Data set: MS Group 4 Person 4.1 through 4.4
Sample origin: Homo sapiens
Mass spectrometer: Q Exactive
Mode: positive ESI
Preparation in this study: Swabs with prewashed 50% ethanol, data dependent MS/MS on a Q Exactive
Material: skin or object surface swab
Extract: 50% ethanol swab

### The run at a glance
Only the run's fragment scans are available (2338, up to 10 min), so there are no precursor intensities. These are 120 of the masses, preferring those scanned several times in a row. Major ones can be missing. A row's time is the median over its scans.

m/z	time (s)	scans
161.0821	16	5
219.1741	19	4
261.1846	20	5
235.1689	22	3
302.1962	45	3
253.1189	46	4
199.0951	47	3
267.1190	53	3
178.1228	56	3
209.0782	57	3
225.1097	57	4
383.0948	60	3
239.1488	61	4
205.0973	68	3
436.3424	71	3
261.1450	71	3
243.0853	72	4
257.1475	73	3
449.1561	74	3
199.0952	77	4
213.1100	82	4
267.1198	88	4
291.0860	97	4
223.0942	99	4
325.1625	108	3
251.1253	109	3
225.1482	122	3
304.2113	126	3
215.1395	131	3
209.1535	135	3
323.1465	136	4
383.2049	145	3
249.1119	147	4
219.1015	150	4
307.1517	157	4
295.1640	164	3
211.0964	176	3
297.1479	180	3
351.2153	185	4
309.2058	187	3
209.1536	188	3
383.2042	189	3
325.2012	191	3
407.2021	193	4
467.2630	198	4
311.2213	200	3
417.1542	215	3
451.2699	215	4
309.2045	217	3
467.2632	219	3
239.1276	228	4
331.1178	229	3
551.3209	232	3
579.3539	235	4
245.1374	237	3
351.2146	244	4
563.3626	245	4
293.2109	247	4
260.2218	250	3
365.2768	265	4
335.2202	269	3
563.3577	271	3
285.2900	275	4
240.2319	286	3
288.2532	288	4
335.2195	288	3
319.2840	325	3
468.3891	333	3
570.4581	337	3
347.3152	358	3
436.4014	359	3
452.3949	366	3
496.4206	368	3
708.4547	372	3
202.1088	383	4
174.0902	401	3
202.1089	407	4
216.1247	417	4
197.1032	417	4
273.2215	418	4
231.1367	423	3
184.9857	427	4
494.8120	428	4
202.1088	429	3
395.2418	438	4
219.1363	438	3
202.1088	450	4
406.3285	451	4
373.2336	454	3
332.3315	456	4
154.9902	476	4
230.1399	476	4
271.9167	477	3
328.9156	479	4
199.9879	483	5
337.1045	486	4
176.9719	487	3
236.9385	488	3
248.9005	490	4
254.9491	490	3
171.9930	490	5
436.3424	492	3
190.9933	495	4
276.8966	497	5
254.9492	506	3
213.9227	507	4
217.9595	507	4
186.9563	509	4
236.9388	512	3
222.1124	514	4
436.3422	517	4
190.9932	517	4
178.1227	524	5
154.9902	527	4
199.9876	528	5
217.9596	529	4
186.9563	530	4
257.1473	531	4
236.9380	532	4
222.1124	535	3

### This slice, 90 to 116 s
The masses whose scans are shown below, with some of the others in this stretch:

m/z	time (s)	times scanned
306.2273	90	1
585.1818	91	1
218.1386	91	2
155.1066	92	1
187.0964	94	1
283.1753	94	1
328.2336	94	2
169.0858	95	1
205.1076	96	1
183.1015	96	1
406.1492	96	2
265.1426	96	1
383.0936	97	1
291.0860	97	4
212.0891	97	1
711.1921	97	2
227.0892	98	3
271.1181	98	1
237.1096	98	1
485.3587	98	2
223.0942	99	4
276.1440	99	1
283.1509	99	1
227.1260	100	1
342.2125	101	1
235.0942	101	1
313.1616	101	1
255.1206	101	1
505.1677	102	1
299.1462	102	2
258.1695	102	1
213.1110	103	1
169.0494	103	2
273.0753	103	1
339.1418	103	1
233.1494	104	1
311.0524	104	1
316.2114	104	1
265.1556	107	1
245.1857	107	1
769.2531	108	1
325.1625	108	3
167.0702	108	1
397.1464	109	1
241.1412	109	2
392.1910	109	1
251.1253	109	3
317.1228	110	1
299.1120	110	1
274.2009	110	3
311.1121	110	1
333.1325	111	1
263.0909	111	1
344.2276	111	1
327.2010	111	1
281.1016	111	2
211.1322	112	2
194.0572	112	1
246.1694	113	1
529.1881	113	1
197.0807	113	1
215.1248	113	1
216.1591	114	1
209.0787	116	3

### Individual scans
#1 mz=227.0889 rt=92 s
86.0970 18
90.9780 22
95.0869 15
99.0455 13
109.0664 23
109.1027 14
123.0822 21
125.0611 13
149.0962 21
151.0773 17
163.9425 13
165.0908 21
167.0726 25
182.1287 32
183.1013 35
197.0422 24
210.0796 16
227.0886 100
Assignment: Not annotated.

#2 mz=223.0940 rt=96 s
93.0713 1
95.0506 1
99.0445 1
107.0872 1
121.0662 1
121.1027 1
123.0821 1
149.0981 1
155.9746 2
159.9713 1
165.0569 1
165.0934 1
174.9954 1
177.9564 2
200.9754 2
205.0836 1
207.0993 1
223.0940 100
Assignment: Composition C10H16NaO4+; not identified further. A better scan would help confirm this.

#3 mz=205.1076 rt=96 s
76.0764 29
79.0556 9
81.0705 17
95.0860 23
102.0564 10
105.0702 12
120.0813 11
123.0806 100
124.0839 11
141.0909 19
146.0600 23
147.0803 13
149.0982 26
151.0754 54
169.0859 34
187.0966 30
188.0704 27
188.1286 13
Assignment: Losses from the precursor: H2O to 187.0966, 2 H2O to 169.0859, 3 H2O to 151.0754, CH2O2 + H2O to 141.0909. Small ions: 141.0909 C8H13O2+, 120.0813 C8H10N+, 95.0860 C7H11+, 81.0705 C6H9+, 76.0764 C3H10NO+.

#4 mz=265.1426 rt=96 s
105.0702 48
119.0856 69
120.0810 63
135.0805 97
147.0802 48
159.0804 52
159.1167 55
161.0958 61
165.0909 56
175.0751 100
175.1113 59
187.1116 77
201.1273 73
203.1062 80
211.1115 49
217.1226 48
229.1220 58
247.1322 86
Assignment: Losses from the precursor: H2O to 247.1322, 2 H2O to 229.1220, CH2O2 + H2O to 201.1273, C6H10O4 to 119.0856. Tentative formulas, best first: C15H21O4+ 0.89. Assuming C15H21O4+: peaks explained: 247.1322 C15H19O3+, 229.1220 C15H17O2+, 217.1226 C14H17O2+, 211.1115 C15H15O+, 203.1062 C13H15O2+, 201.1273 C14H17O+, 187.1116 C13H15O+, 175.1113 C12H15O+, 175.0751 C11H11O2+, 165.0909 C10H13O2+, 161.0958 C11H13O+, 159.1167 C12H15+, 159.0804 C11H11O+, 147.0802 C10H11O+, 135.0805 C9H11O+, 119.0856 C9H11+, 105.0702 C8H9+. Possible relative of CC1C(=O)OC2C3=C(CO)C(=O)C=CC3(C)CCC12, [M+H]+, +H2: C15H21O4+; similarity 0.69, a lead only.

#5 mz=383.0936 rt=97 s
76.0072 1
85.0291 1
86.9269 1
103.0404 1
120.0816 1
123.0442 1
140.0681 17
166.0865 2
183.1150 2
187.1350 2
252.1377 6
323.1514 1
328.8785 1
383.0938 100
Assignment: Small ions: 123.0442 C7H7O2+, 85.0291 C4H5O2+.

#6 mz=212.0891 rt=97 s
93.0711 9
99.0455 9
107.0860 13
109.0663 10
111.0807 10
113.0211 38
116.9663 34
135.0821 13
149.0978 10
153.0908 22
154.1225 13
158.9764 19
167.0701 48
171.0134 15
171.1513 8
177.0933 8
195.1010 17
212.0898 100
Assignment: Composition C8H15NNaO4+; not identified further. Another ion of the same compound would help confirm this. Some main peaks are unassigned, so the spectrum may be mixed.

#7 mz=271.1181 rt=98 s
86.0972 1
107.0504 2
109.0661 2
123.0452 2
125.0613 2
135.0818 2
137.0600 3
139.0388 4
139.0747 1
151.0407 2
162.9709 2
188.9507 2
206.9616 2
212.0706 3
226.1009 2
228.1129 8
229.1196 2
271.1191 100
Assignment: Losses from the precursor: HNCO to 228.1129, C6H10O4 to 125.0613, C6H10O5 to 109.0661. Small ions: 139.0388 C7H7O3+, 137.0600 C8H9O2+.

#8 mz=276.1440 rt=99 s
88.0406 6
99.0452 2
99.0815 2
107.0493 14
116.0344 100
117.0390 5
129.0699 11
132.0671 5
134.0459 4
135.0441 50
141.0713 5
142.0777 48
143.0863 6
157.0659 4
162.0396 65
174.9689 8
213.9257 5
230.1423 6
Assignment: Ion formula probably C12H22NO6+.
Fragment ions:
  m/z 162.0396 C5H8NO5+
  m/z 143.0863 C11H11+
  m/z 142.0777 C11H10+•
  m/z 135.0441 C8H7O2+
  m/z 134.0459 C4H8NO4+
  m/z 129.0699 C10H9+
  m/z 116.0344 C4H6NO3+
  m/z 107.0493 C7H7O+

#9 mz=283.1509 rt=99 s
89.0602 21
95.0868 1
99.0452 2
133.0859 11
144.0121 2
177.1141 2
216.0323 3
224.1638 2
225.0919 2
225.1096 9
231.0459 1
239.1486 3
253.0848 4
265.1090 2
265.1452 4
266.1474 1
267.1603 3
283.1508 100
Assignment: Ion formula probably C13H24NaO5+.
Fragment ions:
  m/z 283.1508 precursor
  m/z 225.1096 C10H18NaO4+ loss of C3H6O
  m/z 133.0859 C6H13O3+
  m/z 89.0602 C4H9O2+

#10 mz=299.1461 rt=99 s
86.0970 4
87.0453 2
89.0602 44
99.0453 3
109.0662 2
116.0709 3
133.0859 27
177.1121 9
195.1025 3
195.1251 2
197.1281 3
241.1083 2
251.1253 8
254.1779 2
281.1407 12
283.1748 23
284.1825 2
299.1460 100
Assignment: Small ions: 133.0859 C6H13O3+, 116.0709 C5H10NO2+, 89.0602 C4H9O2+, 86.0970 C5H12N+. Often a marker: 133.0859 (polyethylene glycol unit), 89.0602 (polyethylene glycol unit); isomers are possible.

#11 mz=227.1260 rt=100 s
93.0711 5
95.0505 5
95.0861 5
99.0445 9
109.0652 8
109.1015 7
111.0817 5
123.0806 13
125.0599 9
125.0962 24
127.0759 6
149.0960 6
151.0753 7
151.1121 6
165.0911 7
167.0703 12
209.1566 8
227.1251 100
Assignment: Small ions: 149.0960 C10H13O+, 125.0962 C8H13O+, 123.0806 C8H11O+.

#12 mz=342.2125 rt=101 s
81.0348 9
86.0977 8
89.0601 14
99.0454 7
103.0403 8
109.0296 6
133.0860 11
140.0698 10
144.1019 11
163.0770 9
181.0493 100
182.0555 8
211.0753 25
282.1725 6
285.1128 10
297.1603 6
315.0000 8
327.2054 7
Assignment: Ion C14H32NO8+, likely [M+NH4]+ of C14H28O8; structure open. A better scan would help confirm this.
Fragment ions:
  m/z 181.0493 C9H9O4+
  m/z 133.0860 C6H13O3+
  m/z 89.0601 C4H9O2+

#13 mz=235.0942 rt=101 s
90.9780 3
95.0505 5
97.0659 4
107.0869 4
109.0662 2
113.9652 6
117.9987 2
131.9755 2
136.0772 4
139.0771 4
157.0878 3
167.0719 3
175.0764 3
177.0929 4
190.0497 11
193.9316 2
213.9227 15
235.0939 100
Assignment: Composition C11H16NaO4+; not identified further. Another ion of the same compound would help confirm this.

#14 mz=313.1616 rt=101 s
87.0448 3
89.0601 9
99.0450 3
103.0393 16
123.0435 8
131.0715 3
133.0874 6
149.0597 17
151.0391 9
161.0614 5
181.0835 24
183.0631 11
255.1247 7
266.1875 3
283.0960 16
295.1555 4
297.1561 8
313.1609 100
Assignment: Ion formula probably C14H26NaO6+. The call may need more than this one scan.
Fragment ions:
  m/z 313.1609 precursor
  m/z 183.0631 C7H12NaO4+
  m/z 181.0835 C8H14NaO3+
  m/z 151.0391 C8H7O3+
  m/z 149.0597 C9H9O2+
  m/z 123.0435 C7H7O2+
  m/z 103.0393 C4H7O3+
  m/z 99.0450 C5H7O2+
  m/z 89.0601 C4H9O2+
  m/z 87.0448 C4H7O2+

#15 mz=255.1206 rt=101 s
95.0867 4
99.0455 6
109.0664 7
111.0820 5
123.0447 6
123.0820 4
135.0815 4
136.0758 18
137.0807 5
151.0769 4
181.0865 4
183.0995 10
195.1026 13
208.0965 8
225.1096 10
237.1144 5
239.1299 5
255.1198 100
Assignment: Ion formula probably C11H20NaO5+. Another ion of the same compound would help confirm this.

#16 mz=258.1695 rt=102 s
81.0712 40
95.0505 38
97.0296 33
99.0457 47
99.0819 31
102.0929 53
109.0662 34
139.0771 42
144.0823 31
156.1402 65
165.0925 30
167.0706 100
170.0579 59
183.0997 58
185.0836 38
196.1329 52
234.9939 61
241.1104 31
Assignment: Composition C13H24NO4+; not identified further. A better scan would help confirm this.

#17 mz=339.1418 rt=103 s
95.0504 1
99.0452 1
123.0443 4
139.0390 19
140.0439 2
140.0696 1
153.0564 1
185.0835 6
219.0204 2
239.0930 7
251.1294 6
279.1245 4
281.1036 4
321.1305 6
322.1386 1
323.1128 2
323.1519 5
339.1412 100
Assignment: Ion formula probably C15H24NaO7+. The call may need more than this one scan.

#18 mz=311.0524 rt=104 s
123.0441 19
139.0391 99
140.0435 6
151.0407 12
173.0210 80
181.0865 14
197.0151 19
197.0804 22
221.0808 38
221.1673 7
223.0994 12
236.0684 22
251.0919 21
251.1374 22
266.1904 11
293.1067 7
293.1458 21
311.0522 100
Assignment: Ion C15H12NaO6+, likely [M+Na]+ of C15H12O6; structure open. Another ion of the same compound would help confirm this.
Fragment ions:
  m/z 311.0522 precursor
  m/z 173.0210 C8H6NaO3+
  m/z 139.0391 C7H7O3+
  m/z 123.0441 C7H7O2+

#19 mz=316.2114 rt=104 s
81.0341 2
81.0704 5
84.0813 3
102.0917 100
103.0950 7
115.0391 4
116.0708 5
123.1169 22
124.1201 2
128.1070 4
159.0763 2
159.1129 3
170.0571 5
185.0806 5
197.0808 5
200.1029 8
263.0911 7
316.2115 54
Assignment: Ion C16H30NO5+, likely [M+H]+ of C16H29NO5; structure open.
Fragment ions:
  m/z 316.2115 precursor
  m/z 185.0806 C9H13O4+
  m/z 128.1070 C7H14NO+
  m/z 123.1169 C9H15+
  m/z 116.0708 C5H10NO2+
  m/z 102.0917 C5H12NO+
  m/z 81.0704 C6H9+
Possible structures for C16H29NO5 [M+H]+ (probability):
  COC(=O)CCC(=O)OCCN1C(C)(C)CC(O)CC1(C)C 0.13
  something else 0.87

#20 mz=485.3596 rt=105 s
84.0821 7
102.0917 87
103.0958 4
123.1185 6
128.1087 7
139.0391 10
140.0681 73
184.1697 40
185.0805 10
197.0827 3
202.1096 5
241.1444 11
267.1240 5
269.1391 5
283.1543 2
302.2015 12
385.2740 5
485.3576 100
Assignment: Ion C26H49N2O6+, likely [M+H]+ of C26H48N2O6; structure open.
Fragment ions:
  m/z 485.3576 precursor
  m/z 385.2740 C25H37O3+
  m/z 269.1391 C14H21O5+
  m/z 241.1444 C13H21O4+
  m/z 185.0805 C9H13O4+
  m/z 184.1697 C11H22NO+
  m/z 139.0391 C7H7O3+
  m/z 102.0917 C5H12NO+
Possible structures for C26H48N2O6 [M+H]+ (probability):
  CC1(C)CC(OC(=O)CCC(=O)OC2CC(C)(C)N(CCO)C(C)(C)C2)CC(C)(C)N1CCO 0.49
  CCON1C(C)(C)CC(OC(=O)CCC(=O)OC2CC(C)(C)N(OCC)C(C)(C)C2)CC1(C)C 0.05
  something else 0.46

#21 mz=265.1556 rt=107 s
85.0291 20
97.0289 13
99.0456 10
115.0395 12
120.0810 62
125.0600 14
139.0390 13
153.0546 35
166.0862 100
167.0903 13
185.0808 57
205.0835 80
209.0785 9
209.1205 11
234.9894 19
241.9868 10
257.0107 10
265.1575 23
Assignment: Ion formula probably C14H21N2O3+. A better scan would help confirm this.
Fragment ions:
  m/z 265.1575 precursor
  m/z 166.0862 C9H12NO2+ loss of C5H9NO
  m/z 153.0546 C8H9O3+
  m/z 139.0390 C7H7O3+
  m/z 125.0600 C7H9O2+
  m/z 120.0810 C8H10N+
  m/z 115.0395 C5H7O3+
  m/z 97.0289 C5H5O2+
  m/z 85.0291 C4H5O2+

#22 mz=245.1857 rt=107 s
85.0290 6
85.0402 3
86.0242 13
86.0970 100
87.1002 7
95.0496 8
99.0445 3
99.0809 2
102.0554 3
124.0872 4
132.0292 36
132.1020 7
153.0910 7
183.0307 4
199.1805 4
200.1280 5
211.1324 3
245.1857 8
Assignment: Tentatively Leucylleucine, CC(C)CC(N)C(=O)NC(CC(C)C)C(=O)O or a related isomer (C12H24N2O3, [M+H]+). Likely class: Carboxylic acids and derivatives.
Fragment ions:
  m/z 245.1857 precursor
  m/z 200.1280 C10H18NO3+ loss of C2H7N
  m/z 199.1805 C11H23N2O+ loss of CH2O2
  m/z 153.0910 C9H13O2+
  m/z 132.1020 C6H14NO2+
  m/z 95.0496 C6H7O+
  m/z 86.0970 C5H12N+
  m/z 86.0242 C3H4NO2+
  m/z 85.0290 C4H5O2+

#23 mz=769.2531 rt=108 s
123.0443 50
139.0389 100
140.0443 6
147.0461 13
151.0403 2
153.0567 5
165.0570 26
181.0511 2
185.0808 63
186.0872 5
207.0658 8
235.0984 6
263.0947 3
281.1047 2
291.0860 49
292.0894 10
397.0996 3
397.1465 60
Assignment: Ion formula probably C35H45O19+.
Fragment ions:
  m/z 291.0860 C15H15O6+
  m/z 207.0658 C11H11O4+
  m/z 185.0808 C9H13O4+
  m/z 139.0389 C7H7O3+
  m/z 123.0443 C7H7O2+

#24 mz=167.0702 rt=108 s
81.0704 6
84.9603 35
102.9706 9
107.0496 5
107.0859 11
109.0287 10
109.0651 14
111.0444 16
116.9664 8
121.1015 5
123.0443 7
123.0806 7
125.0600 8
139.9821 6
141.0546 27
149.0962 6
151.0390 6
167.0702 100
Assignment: Composition C9H11O3+; not identified further.
Fragment ions:
  m/z 167.0702 precursor
  m/z 151.0390 C8H7O3+ loss of CH4
  m/z 141.0546 C7H9O3+ loss of C2H2
  m/z 125.0600 C7H9O2+ loss of C2H2O
  m/z 123.0806 C8H11O+ loss of CO2
  m/z 123.0443 C7H7O2+ loss of C2H4O
  m/z 111.0444 C6H7O2+ loss of C3H4O
  m/z 109.0651 C7H9O+ loss of C2H2O2
  m/z 109.0287 C6H5O2+ loss of C3H6O
  m/z 107.0496 C7H7O+ loss of C2H4O2
  m/z 81.0704 C6H9+ loss of C3H2O3

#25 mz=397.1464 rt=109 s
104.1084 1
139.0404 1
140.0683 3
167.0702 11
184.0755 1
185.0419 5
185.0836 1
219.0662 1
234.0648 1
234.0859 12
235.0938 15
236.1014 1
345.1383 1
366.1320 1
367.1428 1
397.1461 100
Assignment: Tentatively Dihydrosyringin, COc1cc(CCCO)cc(OC)c1OC1OC(CO)C(O)C(O)C1O or a related isomer (C17H26O9, [M+Na]+).
Fragment ions:
  m/z 397.1461 precursor
  m/z 235.0938 C11H16NaO4+
  m/z 234.0859 C11H15NaO4+•
  m/z 185.0419 C6H10NaO5+
  m/z 167.0702 C9H11O3+
Possible structures for C17H26O9 [M+Na]+ (probability):
  Dihydrosyringin, COc1cc(CCCO)cc(OC)c1OC1OC(CO)C(O)C(O)C1O 0.41
  something else 0.59

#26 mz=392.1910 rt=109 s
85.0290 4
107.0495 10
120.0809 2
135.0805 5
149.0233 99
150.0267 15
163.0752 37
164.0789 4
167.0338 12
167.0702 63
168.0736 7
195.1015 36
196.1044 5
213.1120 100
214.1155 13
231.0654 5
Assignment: Appears at about the same time as scan 25, and the two masses fit one molecule, C17H26O9, as [M+Na]+ there and [M+NH4]+ here. Tentatively Dihydrosyringin, COc1cc(CCCO)cc(OC)c1OC1OC(CO)C(O)C(O)C1O or a related isomer (C17H26O9, [M+NH4]+).
Fragment ions:
  m/z 213.1120 C11H17O4+
  m/z 195.1015 C11H15O3+
  m/z 167.0702 C9H11O3+
  m/z 167.0338 C8H7O4+
  m/z 163.0752 C10H11O2+
  m/z 149.0233 C8H5O3+
  m/z 135.0805 C9H11O+
  m/z 107.0495 C7H7O+
  m/z 85.0290 C4H5O2+

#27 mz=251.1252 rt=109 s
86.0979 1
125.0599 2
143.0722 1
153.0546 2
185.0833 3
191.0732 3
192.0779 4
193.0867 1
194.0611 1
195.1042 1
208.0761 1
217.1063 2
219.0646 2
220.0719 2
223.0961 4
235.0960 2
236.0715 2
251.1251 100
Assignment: Small ions: 125.0599 C7H9O2+.

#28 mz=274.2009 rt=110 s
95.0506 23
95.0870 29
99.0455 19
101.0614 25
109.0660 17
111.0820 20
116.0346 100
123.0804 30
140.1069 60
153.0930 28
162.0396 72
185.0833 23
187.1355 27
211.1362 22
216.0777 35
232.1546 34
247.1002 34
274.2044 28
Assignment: Ion formula probably C14H28NO4+. A better scan would help confirm this.

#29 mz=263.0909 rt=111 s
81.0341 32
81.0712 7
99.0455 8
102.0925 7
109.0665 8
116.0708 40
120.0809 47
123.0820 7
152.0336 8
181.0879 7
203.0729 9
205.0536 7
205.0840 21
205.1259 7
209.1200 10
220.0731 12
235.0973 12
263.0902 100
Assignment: Losses from the precursor: CO to 235.0973. Small ions: 120.0809 C8H10N+, 116.0708 C5H10NO2+, 81.0341 C5H5O+. Often a marker: 120.0809 (phenylalanine immonium); isomers are possible.

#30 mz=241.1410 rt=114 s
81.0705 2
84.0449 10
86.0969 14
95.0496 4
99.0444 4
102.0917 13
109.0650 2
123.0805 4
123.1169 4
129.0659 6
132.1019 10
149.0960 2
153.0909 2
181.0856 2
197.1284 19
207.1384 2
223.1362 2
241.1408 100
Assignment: Small ions: 132.1019 C6H14NO2+, 102.0917 C5H12NO+, 86.0969 C5H12N+. Often a marker: 86.0969 (leucine or isoleucine immonium); isomers are possible.

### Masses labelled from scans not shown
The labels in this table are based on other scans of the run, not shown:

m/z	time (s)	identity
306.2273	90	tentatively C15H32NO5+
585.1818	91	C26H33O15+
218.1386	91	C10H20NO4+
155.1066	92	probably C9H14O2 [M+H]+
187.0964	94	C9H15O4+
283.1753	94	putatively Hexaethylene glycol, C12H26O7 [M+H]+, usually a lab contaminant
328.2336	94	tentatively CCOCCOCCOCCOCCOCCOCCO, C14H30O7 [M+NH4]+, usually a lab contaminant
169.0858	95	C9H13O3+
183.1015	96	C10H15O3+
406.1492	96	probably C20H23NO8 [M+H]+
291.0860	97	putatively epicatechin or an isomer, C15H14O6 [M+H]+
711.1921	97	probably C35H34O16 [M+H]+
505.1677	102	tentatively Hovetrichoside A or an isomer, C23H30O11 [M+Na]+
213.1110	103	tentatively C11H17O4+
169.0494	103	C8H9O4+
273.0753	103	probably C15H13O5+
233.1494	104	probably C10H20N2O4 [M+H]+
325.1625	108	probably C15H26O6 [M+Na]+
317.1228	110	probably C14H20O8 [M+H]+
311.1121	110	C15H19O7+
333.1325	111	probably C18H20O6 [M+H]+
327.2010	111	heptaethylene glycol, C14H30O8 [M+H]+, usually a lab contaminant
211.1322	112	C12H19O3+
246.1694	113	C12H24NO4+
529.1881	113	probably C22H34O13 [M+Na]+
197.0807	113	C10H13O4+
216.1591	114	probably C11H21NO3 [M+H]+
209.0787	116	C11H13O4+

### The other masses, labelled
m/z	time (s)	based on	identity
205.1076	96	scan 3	unlabelled
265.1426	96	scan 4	unlabelled
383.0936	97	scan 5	unlabelled
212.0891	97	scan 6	probably C8H15NNaO4+ (the spectrum may be mixed)
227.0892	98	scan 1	unlabelled
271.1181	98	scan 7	unlabelled
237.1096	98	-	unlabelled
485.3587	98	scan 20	probably C26H48N2O6 [M+H]+
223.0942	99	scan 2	probably C10H16NaO4+
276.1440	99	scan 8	tentatively C12H22NO6+
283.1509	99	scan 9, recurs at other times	tentatively C13H24NaO5+ (perhaps background, or a peak's tail)
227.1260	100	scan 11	unlabelled
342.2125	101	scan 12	probably C14H28O8 [M+NH4]+
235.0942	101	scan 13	probably C11H16NaO4+
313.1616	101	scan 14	tentatively C14H26NaO6+
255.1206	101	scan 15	tentatively C11H20NaO5+
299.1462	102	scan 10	unlabelled
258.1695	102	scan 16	probably C13H24NO4+
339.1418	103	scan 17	tentatively C15H24NaO7+
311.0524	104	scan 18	probably C15H12O6 [M+Na]+
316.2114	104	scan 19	probably C16H29NO5 [M+H]+
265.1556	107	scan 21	tentatively C14H21N2O3+
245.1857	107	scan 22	tentatively Leucylleucine or an isomer, C12H24N2O3 [M+H]+
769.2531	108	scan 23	tentatively C35H45O19+
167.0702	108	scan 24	C9H11O3+
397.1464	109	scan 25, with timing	probably [M+Na]+ of the molecule that gives 392.1910 (tentatively Dihydrosyringin or an isomer)
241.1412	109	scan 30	unlabelled
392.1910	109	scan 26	tentatively Dihydrosyringin or an isomer, C17H26O9 [M+NH4]+
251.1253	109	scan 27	unlabelled
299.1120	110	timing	probably [M+H-H2O]+ of the molecule that gives 317.1228 (C14H20O8)
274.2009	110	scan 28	tentatively C14H28NO4+
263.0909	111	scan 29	unlabelled
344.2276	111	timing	probably [M+NH4]+ of the molecule that gives 327.2010 (heptaethylene glycol), usually a lab contaminant
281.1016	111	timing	probably [M+H-2H2O]+ of the molecule that gives 317.1228 (C14H20O8)
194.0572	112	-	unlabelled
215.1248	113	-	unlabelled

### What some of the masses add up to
- At 109 s, 2 masses probably come from one molecule, tentatively Dihydrosyringin or an isomer (C17H26O9): 392.1910 [M+NH4]+ and 397.1464 [M+Na]+.
- At 110 s, 3 masses probably come from one molecule, C14H20O8: 317.1228 [M+H]+, 299.1120 [M+H-H2O]+ and 281.1016 [M+H-2H2O]+.
- At 111 s, 2 masses probably come from one molecule, heptaethylene glycol (C14H30O8), usually a lab contaminant: 327.2010 [M+H]+ and 344.2276 [M+NH4]+.